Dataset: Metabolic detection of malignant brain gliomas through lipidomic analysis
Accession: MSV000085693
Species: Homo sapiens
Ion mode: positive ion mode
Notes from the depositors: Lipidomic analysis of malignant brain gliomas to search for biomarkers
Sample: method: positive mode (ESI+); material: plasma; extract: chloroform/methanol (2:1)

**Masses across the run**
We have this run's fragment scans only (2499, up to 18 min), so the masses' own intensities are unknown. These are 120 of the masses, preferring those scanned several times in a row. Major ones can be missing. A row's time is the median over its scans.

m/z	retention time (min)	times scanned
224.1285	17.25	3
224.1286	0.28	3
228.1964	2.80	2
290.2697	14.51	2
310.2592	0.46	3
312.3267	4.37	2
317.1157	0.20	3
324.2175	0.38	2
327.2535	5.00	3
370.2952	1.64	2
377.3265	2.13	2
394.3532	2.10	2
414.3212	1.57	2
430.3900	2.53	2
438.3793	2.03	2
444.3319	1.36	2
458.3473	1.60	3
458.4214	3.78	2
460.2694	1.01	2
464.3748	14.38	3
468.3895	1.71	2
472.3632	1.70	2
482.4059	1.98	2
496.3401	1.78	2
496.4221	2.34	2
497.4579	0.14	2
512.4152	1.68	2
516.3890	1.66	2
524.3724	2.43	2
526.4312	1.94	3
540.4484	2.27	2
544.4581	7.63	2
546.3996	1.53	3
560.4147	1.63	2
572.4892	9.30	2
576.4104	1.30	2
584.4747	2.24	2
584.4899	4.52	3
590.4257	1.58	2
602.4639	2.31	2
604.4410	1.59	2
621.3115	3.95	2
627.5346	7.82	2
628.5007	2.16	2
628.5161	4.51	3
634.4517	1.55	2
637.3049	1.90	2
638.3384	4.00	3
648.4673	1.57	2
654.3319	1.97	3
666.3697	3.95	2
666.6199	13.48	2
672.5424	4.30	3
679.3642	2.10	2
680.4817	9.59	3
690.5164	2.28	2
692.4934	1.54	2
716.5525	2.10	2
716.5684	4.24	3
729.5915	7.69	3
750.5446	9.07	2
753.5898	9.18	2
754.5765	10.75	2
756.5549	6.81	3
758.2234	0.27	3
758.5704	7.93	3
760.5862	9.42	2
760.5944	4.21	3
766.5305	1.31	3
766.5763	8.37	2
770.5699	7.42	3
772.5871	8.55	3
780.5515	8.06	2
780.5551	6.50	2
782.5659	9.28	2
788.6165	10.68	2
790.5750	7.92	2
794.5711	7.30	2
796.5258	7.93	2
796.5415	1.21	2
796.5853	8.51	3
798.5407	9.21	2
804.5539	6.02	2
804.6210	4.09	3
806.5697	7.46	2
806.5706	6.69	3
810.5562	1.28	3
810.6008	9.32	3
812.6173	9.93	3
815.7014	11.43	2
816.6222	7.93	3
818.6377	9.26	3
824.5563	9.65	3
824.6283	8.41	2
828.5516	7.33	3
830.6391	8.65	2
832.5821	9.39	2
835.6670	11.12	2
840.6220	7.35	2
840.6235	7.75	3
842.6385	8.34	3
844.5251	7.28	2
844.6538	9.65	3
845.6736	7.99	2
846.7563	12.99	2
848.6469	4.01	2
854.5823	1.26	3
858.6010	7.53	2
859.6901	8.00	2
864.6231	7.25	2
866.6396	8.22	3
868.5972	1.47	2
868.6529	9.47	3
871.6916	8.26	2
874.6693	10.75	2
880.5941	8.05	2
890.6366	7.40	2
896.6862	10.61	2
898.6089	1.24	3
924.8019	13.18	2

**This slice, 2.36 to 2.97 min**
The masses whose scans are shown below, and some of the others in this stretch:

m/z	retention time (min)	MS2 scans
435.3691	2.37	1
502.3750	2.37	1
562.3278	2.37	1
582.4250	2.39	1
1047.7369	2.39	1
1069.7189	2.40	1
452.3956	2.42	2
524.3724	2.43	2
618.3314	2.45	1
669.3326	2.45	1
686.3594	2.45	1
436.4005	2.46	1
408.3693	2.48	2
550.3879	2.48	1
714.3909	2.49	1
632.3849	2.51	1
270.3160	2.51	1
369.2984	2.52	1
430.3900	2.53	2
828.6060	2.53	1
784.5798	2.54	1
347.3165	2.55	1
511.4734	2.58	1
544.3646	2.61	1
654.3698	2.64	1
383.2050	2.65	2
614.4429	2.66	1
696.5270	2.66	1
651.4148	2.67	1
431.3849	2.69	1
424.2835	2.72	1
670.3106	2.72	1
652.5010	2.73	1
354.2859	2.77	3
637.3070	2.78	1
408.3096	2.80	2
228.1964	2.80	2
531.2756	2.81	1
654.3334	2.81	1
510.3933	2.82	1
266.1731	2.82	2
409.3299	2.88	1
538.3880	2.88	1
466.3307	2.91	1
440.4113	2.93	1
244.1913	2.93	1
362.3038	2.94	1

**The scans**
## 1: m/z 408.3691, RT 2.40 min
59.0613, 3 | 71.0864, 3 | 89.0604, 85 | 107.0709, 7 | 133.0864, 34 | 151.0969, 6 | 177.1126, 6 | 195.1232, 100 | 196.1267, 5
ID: Tentatively 2-[2-[2-(2-tetradecoxyethoxy)ethoxy]ethoxy]ethanol, CCCCCCCCCCCCCCOCCOCCOCCOCCO or a related isomer (C22H46O5, [M+NH4]+).
Assigned peaks: 107.0709: C4H11O3+; 151.0969: C6H15O4+; 195.1232: C8H19O5+

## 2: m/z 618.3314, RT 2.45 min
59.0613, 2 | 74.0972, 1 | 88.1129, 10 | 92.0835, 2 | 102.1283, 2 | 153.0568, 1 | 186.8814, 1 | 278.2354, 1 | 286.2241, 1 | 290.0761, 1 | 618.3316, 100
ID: Small ions: 102.1283 C6H16N+, 88.1129 C5H14N+, 74.0972 C4H12N+, 59.0613 C2H7N2+.

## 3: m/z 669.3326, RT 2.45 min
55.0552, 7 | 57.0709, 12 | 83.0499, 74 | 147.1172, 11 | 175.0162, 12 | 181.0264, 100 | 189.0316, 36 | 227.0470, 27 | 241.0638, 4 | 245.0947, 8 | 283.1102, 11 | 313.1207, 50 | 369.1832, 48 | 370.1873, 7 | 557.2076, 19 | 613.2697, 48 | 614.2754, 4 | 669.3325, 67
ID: Ion C34H55O9P2+, likely [M+H]+ of C34H54O9P2; structure open.
Structure candidates for C34H54O9P2 [M+H]+, most likely first: COP(=O)(OCC1(CO)COP(=O)(Oc2ccc(C(C)(C)C)cc2C(C)(C)C)OC1)Oc1ccc(C(C)(C)C)cc1C(C)(C)C (in silico), p=0.19; something else, p=0.81
Assigned peaks: 55.0552: C4H7+; 57.0709: C4H9+; 83.0499: C5H7O+; 147.1172: C11H15+; 175.0162: C6H8O4P+; 181.0264: C5H10O5P+; 189.0316: C7H10O4P+; 227.0470: C10H12O4P+; 245.0947: C11H18O4P+; 283.1102: C14H20O4P+; 313.1207: C15H22O5P+; 369.1832: C19H30O5P+; 557.2076: C26H39O9P2+ (loss of C8H16); 613.2697: C30H47O9P2+ (loss of C4H8); 669.3325: precursor

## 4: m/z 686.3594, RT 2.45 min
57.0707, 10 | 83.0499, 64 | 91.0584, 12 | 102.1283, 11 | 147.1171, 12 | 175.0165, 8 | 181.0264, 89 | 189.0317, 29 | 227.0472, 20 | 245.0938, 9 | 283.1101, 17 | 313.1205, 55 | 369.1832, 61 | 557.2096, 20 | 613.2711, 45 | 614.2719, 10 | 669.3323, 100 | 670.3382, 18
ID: Elutes with scan 3, and the two masses fit one molecule, C34H54O9P2, as [M+H]+ there and [M+NH4]+ here. The ion is then C34H58NO9P2+.
Assigned peaks: 57.0707: C4H9+; 83.0499: C5H7O+; 147.1171: C11H15+; 175.0165: C6H8O4P+; 181.0264: C5H10O5P+; 189.0317: C7H10O4P+; 227.0472: C10H12O4P+; 283.1101: C14H20O4P+; 313.1205: C15H22O5P+; 369.1832: C19H30O5P+; 557.2096: C26H39O9P2+ (loss of C8H19N); 613.2711: C30H47O9P2+ (loss of C4H11N); 669.3323: C34H55O9P2+ (loss of NH3)

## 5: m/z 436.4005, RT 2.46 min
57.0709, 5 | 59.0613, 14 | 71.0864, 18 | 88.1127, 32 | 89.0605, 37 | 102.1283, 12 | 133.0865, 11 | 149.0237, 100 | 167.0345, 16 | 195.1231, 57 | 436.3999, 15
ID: Tentative composition C24H54NO5+.
Assigned peaks: 57.0709: C4H9+; 71.0864: C5H11+; 195.1231: C8H19O5+; 436.3999: precursor

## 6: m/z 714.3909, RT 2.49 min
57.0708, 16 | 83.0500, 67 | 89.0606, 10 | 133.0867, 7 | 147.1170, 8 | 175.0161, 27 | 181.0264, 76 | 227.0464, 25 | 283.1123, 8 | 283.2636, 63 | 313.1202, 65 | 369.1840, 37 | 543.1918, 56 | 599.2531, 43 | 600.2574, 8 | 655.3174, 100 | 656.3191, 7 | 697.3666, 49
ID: Neutral losses: NH3 to 697.3666, C3H9N to 655.3174. Small ions: 147.1170 C11H15+, 133.0867 C6H13O3+, 89.0606 C4H9O2+, 83.0500 C5H7O+, 57.0708 C4H9+.

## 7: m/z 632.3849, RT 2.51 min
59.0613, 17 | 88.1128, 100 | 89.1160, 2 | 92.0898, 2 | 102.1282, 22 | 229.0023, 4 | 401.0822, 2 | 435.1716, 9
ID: Small ions: 102.1282 C6H16N+, 88.1128 C5H14N+, 59.0613 C2H7N2+.

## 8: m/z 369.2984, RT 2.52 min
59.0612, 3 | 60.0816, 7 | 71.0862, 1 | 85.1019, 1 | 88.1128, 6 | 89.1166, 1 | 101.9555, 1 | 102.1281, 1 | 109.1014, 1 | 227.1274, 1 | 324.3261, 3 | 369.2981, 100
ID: The ion is C20H42NaO4+. This ion alone may not settle the call.

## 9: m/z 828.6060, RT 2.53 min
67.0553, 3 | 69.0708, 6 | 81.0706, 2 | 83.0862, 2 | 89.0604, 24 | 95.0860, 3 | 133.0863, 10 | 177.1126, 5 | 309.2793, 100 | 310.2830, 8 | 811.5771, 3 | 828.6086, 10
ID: Tentatively CCCCCCCCC=CCCCCCCCC(=O)OCCOCCOCCOCCOCCOCCOCCOCCOCCOCCOCCOCCO or a related isomer (C42H82O14, [M+NH4]+).
Assigned peaks: 69.0708: C5H9+; 89.0604: C4H9O2+; 133.0863: C6H13O3+; 177.1126: C8H17O4+; 309.2793: C20H37O2+; 828.6086: precursor

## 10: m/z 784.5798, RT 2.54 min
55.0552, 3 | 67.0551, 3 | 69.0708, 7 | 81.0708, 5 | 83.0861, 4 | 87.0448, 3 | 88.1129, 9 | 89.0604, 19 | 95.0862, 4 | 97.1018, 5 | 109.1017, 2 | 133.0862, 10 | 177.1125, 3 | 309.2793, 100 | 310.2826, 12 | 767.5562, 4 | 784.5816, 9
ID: Ion C40H82NO13+, likely [M+NH4]+ of C40H78O13; structure open.
Structure candidates for C40H78O13 [M+NH4]+, most likely first: CCCCCCCCC=CCCCCCCCC(=O)OCCOCCOCCOCCOCCOCCOCCOCCOCCOCCOCCO (in silico), p=0.20; something else, p=0.80
Assigned peaks: 69.0708: C5H9+; 81.0708: C6H9+; 83.0861: C6H11+; 89.0604: C4H9O2+; 95.0862: C7H11+; 97.1018: C7H13+; 133.0862: C6H13O3+; 309.2793: C20H37O2+; 767.5562: C40H79O13+ (loss of NH3); 784.5816: precursor

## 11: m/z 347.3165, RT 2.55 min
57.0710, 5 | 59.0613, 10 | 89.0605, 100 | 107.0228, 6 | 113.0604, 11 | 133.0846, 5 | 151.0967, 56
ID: [M+H]+ of C20H42O4; probably 2-[2-(2-tetradecoxyethoxy)ethoxy]ethanol, CCCCCCCCCCCCCCOCCOCCOCCO or a near isomer. Class: Organooxygen compounds.
Assigned peaks: 57.0710: C4H9+; 113.0604: C6H9O2+; 151.0967: C6H15O4+ (loss of C14H28)

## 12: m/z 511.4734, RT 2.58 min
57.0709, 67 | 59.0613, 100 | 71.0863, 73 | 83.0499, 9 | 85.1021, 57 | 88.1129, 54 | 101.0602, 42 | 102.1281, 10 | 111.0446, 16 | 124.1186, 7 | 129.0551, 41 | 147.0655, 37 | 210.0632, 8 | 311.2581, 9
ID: The ion is C32H63O4+. Class: Fatty Acyls.
Assigned peaks: 57.0709: C4H9+; 71.0863: C5H11+; 83.0499: C5H7O+; 85.1021: C6H13+; 101.0602: C5H9O2+; 111.0446: C6H7O2+; 129.0551: C6H9O3+; 147.0655: C6H11O4+

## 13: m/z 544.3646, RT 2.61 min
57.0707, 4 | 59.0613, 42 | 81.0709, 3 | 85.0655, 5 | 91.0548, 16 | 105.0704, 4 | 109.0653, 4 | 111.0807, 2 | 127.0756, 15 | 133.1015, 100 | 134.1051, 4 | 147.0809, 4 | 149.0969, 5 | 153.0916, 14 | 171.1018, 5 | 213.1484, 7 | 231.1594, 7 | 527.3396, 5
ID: Ion C32H50NO6+, likely [M+NH4]+ of C32H46O6; structure open.
Assigned peaks: 57.0707: C4H9+; 85.0655: C5H9O+; 91.0548: C7H7+; 105.0704: C8H9+; 109.0653: C7H9O+; 127.0756: C7H11O2+; 133.1015: C10H13+; 147.0809: C10H11O+; 149.0969: C10H13O+; 153.0916: C9H13O2+; 171.1018: C9H15O3+; 231.1594: C12H23O4+; 527.3396: C32H47O6+ (loss of NH3)

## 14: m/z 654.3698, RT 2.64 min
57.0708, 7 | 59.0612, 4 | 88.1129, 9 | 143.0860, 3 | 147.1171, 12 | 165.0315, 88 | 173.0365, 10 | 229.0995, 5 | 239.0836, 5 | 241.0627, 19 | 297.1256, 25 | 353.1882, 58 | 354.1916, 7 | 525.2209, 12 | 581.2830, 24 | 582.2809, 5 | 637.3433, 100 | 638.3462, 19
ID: Small ions: 147.1171 C11H15+, 88.1129 C5H14N+, 57.0708 C4H9+.

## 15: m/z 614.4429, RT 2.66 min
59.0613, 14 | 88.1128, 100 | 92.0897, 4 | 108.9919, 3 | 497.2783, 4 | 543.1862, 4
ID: Small ions: 88.1128 C5H14N+, 59.0613 C2H7N2+.

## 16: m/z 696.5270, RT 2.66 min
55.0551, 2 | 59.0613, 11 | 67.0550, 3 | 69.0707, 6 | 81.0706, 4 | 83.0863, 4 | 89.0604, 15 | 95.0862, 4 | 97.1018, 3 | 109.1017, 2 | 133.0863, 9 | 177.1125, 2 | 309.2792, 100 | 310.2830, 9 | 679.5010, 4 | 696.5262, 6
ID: Tentatively CCCCCCCCC=CCCCCCCCC(=O)OCCOCCOCCOCCOCCOCCOCCOCCOCCO or a related isomer (C36H70O11, [M+NH4]+). Class: Fatty Acyls.
Assigned peaks: 69.0707: C5H9+; 81.0706: C6H9+; 83.0863: C6H11+; 89.0604: C4H9O2+; 95.0862: C7H11+; 133.0863: C6H13O3+; 309.2792: C20H37O2+; 679.5010: C36H71O11+ (loss of NH3); 696.5262: precursor

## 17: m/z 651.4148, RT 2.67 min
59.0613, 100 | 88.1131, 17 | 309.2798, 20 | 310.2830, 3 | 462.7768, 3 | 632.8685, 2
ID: Small ions: 88.1131 C5H14N+, 59.0613 C2H7N2+.

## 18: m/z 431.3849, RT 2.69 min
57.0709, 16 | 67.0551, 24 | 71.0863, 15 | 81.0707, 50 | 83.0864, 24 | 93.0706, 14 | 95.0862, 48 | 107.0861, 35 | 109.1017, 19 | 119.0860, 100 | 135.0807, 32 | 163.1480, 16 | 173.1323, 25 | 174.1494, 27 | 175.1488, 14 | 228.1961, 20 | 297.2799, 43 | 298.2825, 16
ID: Tentative formulas, best first: C24H51N2O4+, score 0.58. Under C24H51N2O4+: assigned ions: 297.2799 C19H37O2+, 228.1961 C13H26NO2+, 175.1488 C13H19+, 174.1494 C9H20NO2+, 163.1480 C12H19+, 135.0807 C9H11O+, 119.0860 C9H11+, 109.1017 C8H13+, 107.0861 C8H11+, 95.0862 C7H11+, 93.0706 C7H9+, 83.0864 C6H11+, 81.0707 C6H9+, 71.0863 C5H11+, 67.0551 C5H7+, 57.0709 C4H9+.

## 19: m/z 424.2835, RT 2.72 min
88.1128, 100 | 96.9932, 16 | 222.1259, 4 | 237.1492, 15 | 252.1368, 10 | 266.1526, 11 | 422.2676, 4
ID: Tentative formulas, best first: C20H43NO6P+, score 0.54. If right, neutral C20H42NO6P, [M+H]+. Under C20H43NO6P+: assigned product ions: 266.1526 C11H25NO4P+, 252.1368 C10H23NO4P+, 222.1259 C9H21NO3P+, 96.9932 C4HO3+, 88.1128 C5H14N+.

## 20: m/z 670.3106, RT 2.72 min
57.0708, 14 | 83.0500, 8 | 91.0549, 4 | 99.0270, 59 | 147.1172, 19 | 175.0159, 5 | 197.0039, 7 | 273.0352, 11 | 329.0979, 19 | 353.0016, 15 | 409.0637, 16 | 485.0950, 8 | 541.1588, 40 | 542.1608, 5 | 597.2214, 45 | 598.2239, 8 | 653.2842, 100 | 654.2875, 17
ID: Neutral losses: NH3 to 653.2842. Small ions: 147.1172 C11H15+, 83.0500 C5H7O+, 57.0708 C4H9+.

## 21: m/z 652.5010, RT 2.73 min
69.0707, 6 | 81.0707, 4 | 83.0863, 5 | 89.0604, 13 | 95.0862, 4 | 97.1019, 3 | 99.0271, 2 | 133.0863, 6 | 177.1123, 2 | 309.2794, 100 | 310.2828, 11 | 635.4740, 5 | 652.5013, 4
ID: Tentatively CCCCCCCCC=CCCCCCCCC(=O)OCCOCCOCCOCCOCCOCCOCCOCCO or a related isomer (C34H66O10, [M+NH4]+).
Assigned peaks: 69.0707: C5H9+; 83.0863: C6H11+; 95.0862: C7H11+; 309.2794: C20H37O2+; 635.4740: C34H67O10+ (loss of NH3); 652.5013: precursor

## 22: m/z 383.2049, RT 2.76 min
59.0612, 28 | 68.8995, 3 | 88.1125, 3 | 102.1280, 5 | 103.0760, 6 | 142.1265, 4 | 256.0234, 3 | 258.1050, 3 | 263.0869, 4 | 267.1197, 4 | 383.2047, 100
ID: Small ions: 103.0760 C5H11O2+, 102.1280 C6H16N+, 88.1125 C5H14N+, 59.0612 C2H7N2+.

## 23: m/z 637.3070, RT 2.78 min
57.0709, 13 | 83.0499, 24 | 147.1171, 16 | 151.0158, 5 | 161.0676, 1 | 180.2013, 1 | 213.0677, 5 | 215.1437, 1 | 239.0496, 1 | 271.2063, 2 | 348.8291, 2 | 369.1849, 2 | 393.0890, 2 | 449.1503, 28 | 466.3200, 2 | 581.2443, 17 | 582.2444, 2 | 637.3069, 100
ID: Ion C33H51O8P2+, likely [M+H]+ of C33H50O8P2; structure open.
Structure candidates for C33H50O8P2 [M+H]+, most likely first: CC(C)(C)c1ccc(OP2(=O)OCC3(CO2)COP(=O)(Oc2ccc(C(C)(C)C)cc2C(C)(C)C)OC3)c(C(C)(C)C)c1, p=0.43; something else, p=0.57
Assigned peaks: 57.0709: C4H9+; 83.0499: C5H7O+; 147.1171: C11H15+; 151.0158: C4H8O4P+; 213.0677: C10H14O3P+; 215.1437: C15H19O+; 271.2063: C19H27O+; 369.1849: C19H30O5P+; 393.0890: C15H23O8P2+; 449.1503: C19H31O8P2+ (loss of C14H20); 581.2443: C29H43O8P2+ (loss of C4H8); 637.3069: precursor

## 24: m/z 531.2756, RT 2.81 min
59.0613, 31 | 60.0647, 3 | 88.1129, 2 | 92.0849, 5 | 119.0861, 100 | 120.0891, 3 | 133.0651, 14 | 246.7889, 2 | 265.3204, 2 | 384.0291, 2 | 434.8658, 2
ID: Small ions: 119.0861 C9H11+, 59.0613 C2H7N2+.

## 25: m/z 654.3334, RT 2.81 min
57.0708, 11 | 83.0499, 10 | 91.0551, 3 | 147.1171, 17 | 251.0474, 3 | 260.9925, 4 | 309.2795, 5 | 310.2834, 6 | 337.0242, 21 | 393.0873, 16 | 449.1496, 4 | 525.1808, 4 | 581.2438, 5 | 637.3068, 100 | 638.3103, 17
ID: Elutes with scan 23, and together they fit one molecule, C33H50O8P2, as [M+H]+ there and [M+NH4]+ here. [M+NH4]+ of C33H50O8P2; best candidate, uncertain: CC(C)(C)c1ccc(OP2(=O)OCC3(CO2)COP(=O)(Oc2ccc(C(C)(C)C)cc2C(C)(C)C)OC3)c(C(C)(C)C)c1.
Structure candidates for C33H50O8P2 [M+NH4]+, most likely first: CC(C)(C)c1ccc(OP2(=O)OCC3(CO2)COP(=O)(Oc2ccc(C(C)(C)C)cc2C(C)(C)C)OC3)c(C(C)(C)C)c1, p=0.63; something else, p=0.37
Assigned peaks: 57.0708: C4H9+; 83.0499: C5H7O+; 147.1171: C11H15+; 309.2795: C20H37O2+; 337.0242: C11H15O8P2+; 393.0873: C15H23O8P2+; 449.1496: C19H31O8P2+; 581.2438: C29H43O8P2+ (loss of C4H11N); 637.3068: C33H51O8P2+ (loss of NH3)

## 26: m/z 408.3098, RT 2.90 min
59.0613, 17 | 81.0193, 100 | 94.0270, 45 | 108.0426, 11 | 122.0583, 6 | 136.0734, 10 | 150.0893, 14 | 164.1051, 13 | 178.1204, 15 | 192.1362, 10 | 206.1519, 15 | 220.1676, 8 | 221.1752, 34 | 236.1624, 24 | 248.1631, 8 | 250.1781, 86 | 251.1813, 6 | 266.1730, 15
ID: Small ions: 59.0613 C2H7N2+.

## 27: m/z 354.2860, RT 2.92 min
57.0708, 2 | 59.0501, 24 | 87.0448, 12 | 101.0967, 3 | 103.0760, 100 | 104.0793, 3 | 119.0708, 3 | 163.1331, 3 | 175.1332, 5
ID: Ion C17H40NO6+, likely [M+NH4]+ of C17H36O6; structure open. Class: Organooxygen compounds.
Structure candidates for C17H36O6 [M+NH4]+, most likely first: CCCCOCCOCCOCOCCOCCOCCCC, p=0.42; something else, p=0.58
Assigned peaks: 59.0501: C3H7O+; 87.0448: C4H7O2+; 103.0760: C5H11O2+; 175.1332: C9H19O3+

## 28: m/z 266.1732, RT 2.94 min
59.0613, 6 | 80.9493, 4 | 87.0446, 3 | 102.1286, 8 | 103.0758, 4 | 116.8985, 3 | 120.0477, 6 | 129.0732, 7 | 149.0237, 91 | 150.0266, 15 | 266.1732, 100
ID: The ion is C13H25NNaO3+. This ion alone may not settle the call. Much of the strong signal is not assigned to this ion.

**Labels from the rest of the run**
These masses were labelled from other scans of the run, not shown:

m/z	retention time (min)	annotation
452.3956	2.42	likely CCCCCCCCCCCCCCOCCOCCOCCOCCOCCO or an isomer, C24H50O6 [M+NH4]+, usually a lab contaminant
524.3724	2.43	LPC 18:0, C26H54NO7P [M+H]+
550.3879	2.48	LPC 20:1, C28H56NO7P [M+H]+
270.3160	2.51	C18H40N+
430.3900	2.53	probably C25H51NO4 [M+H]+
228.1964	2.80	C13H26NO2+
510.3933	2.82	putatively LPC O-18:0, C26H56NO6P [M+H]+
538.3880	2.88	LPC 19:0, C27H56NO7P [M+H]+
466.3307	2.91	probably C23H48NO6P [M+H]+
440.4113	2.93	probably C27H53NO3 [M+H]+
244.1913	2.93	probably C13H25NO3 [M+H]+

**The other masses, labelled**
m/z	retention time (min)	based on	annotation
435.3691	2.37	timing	probably [M+H]+ of the molecule that gives 452.3956 (likely CCCCCCCCCCCCCCOCCOCCOCCOCCOCCO or an isomer), usually a lab contaminant
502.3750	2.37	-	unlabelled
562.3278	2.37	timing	probably [M+K]+ of the molecule that gives 524.3724 (LPC 18:0)
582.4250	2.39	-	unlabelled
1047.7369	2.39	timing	probably [2M+H]+ of the molecule that gives 524.3724 (LPC 18:0)
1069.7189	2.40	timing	probably [2M+Na]+ of the molecule that gives 524.3724 (LPC 18:0)
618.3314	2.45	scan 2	unlabelled
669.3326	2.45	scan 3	probably C34H54O9P2 [M+H]+
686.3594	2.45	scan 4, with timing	probably [M+NH4]+ of the molecule that gives 669.3326 (C34H54O9P2)
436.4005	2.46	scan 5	tentatively C24H54NO5+
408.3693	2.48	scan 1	tentatively 2-[2-[2-(2-tetradecoxyethoxy)ethoxy]ethoxy]ethanol or an isomer, C22H46O5 [M+NH4]+, usually a lab contaminant
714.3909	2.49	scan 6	unlabelled
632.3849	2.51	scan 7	unlabelled
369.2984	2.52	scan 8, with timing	probably [M+Na]+ of the molecule that gives 347.3165 (likely 2-[2-(2-tetradecoxyethoxy)ethoxy]ethanol or an isomer), usually a lab contaminant
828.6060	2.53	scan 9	tentatively CCCCCCCCC=CCCCCCCCC(=O)OCCOCCOCCOCCOCCOCCOCCOCCOCCOCCOCCOCCO or an isomer, C42H82O14 [M+NH4]+, usually a lab contaminant
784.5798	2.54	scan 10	probably C40H78O13 [M+NH4]+
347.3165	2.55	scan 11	likely 2-[2-(2-tetradecoxyethoxy)ethoxy]ethanol or an isomer, C20H42O4 [M+H]+, usually a lab contaminant
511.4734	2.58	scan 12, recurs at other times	C32H63O4+ (perhaps background, or a peak's tail)
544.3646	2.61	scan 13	probably C32H46O6 [M+NH4]+
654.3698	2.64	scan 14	unlabelled
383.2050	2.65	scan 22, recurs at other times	unlabelled (perhaps background, or a peak's tail)
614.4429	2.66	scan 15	unlabelled
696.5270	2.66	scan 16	tentatively CCCCCCCCC=CCCCCCCCC(=O)OCCOCCOCCOCCOCCOCCOCCOCCOCCO or an isomer, C36H70O11 [M+NH4]+, usually a lab contaminant
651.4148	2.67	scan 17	unlabelled
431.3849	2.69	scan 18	unlabelled
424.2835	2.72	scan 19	unlabelled
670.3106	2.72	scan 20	unlabelled
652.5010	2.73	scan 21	tentatively CCCCCCCCC=CCCCCCCCC(=O)OCCOCCOCCOCCOCCOCCOCCOCCO or an isomer, C34H66O10 [M+NH4]+, usually a lab contaminant
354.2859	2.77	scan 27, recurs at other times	probably C17H36O6 [M+NH4]+ (perhaps background, or a peak's tail)
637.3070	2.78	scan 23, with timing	probably [M+H]+ of the molecule that gives 654.3334 (C33H50O8P2), usually a lab contaminant
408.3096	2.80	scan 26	unlabelled
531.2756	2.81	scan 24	unlabelled
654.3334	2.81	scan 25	tentatively CC(C)(C)c1ccc(OP2(=O)OCC3(CO2)COP(=O)(Oc2ccc(C(C)(C)C)cc2C(C)(C)C)OC3)c(C(C)(C)C)c1, C33H50O8P2 [M+NH4]+, usually a lab contaminant
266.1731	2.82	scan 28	probably C13H25NNaO3+ (the spectrum may be mixed)
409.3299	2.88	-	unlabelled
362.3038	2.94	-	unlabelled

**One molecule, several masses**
- At 2.42 min, 2 masses probably come from one molecule, likely CCCCCCCCCCCCCCOCCOCCOCCOCCOCCO or an isomer (C24H50O6), usually a lab contaminant: 452.3956 [M+NH4]+ and 435.3691 [M+H]+.
- At 2.43 min, 4 masses probably come from one molecule, LPC 18:0 (C26H54NO7P): 524.3724 [M+H]+, 562.3278 [M+K]+, 1047.7369 [2M+H]+ and 1069.7189 [2M+Na]+.
- At 2.45 min, 2 masses probably come from one molecule, C34H54O9P2: 669.3326 [M+H]+ and 686.3594 [M+NH4]+.
- At 2.55 min, 2 masses probably come from one molecule, likely 2-[2-(2-tetradecoxyethoxy)ethoxy]ethanol or an isomer (C20H42O4), usually a lab contaminant: 347.3165 [M+H]+ and 369.2984 [M+Na]+.
- At 2.81 min, 2 masses probably come from one molecule, tentatively CC(C)(C)c1ccc(OP2(=O)OCC3(CO2)COP(=O)(Oc2ccc(C(C)(C)C)cc2C(C)(C)C)OC3)c(C(C)(C)C)c1 (C33H50O8P2), usually a lab contaminant: 654.3334 [M+NH4]+ and 637.3070 [M+H]+.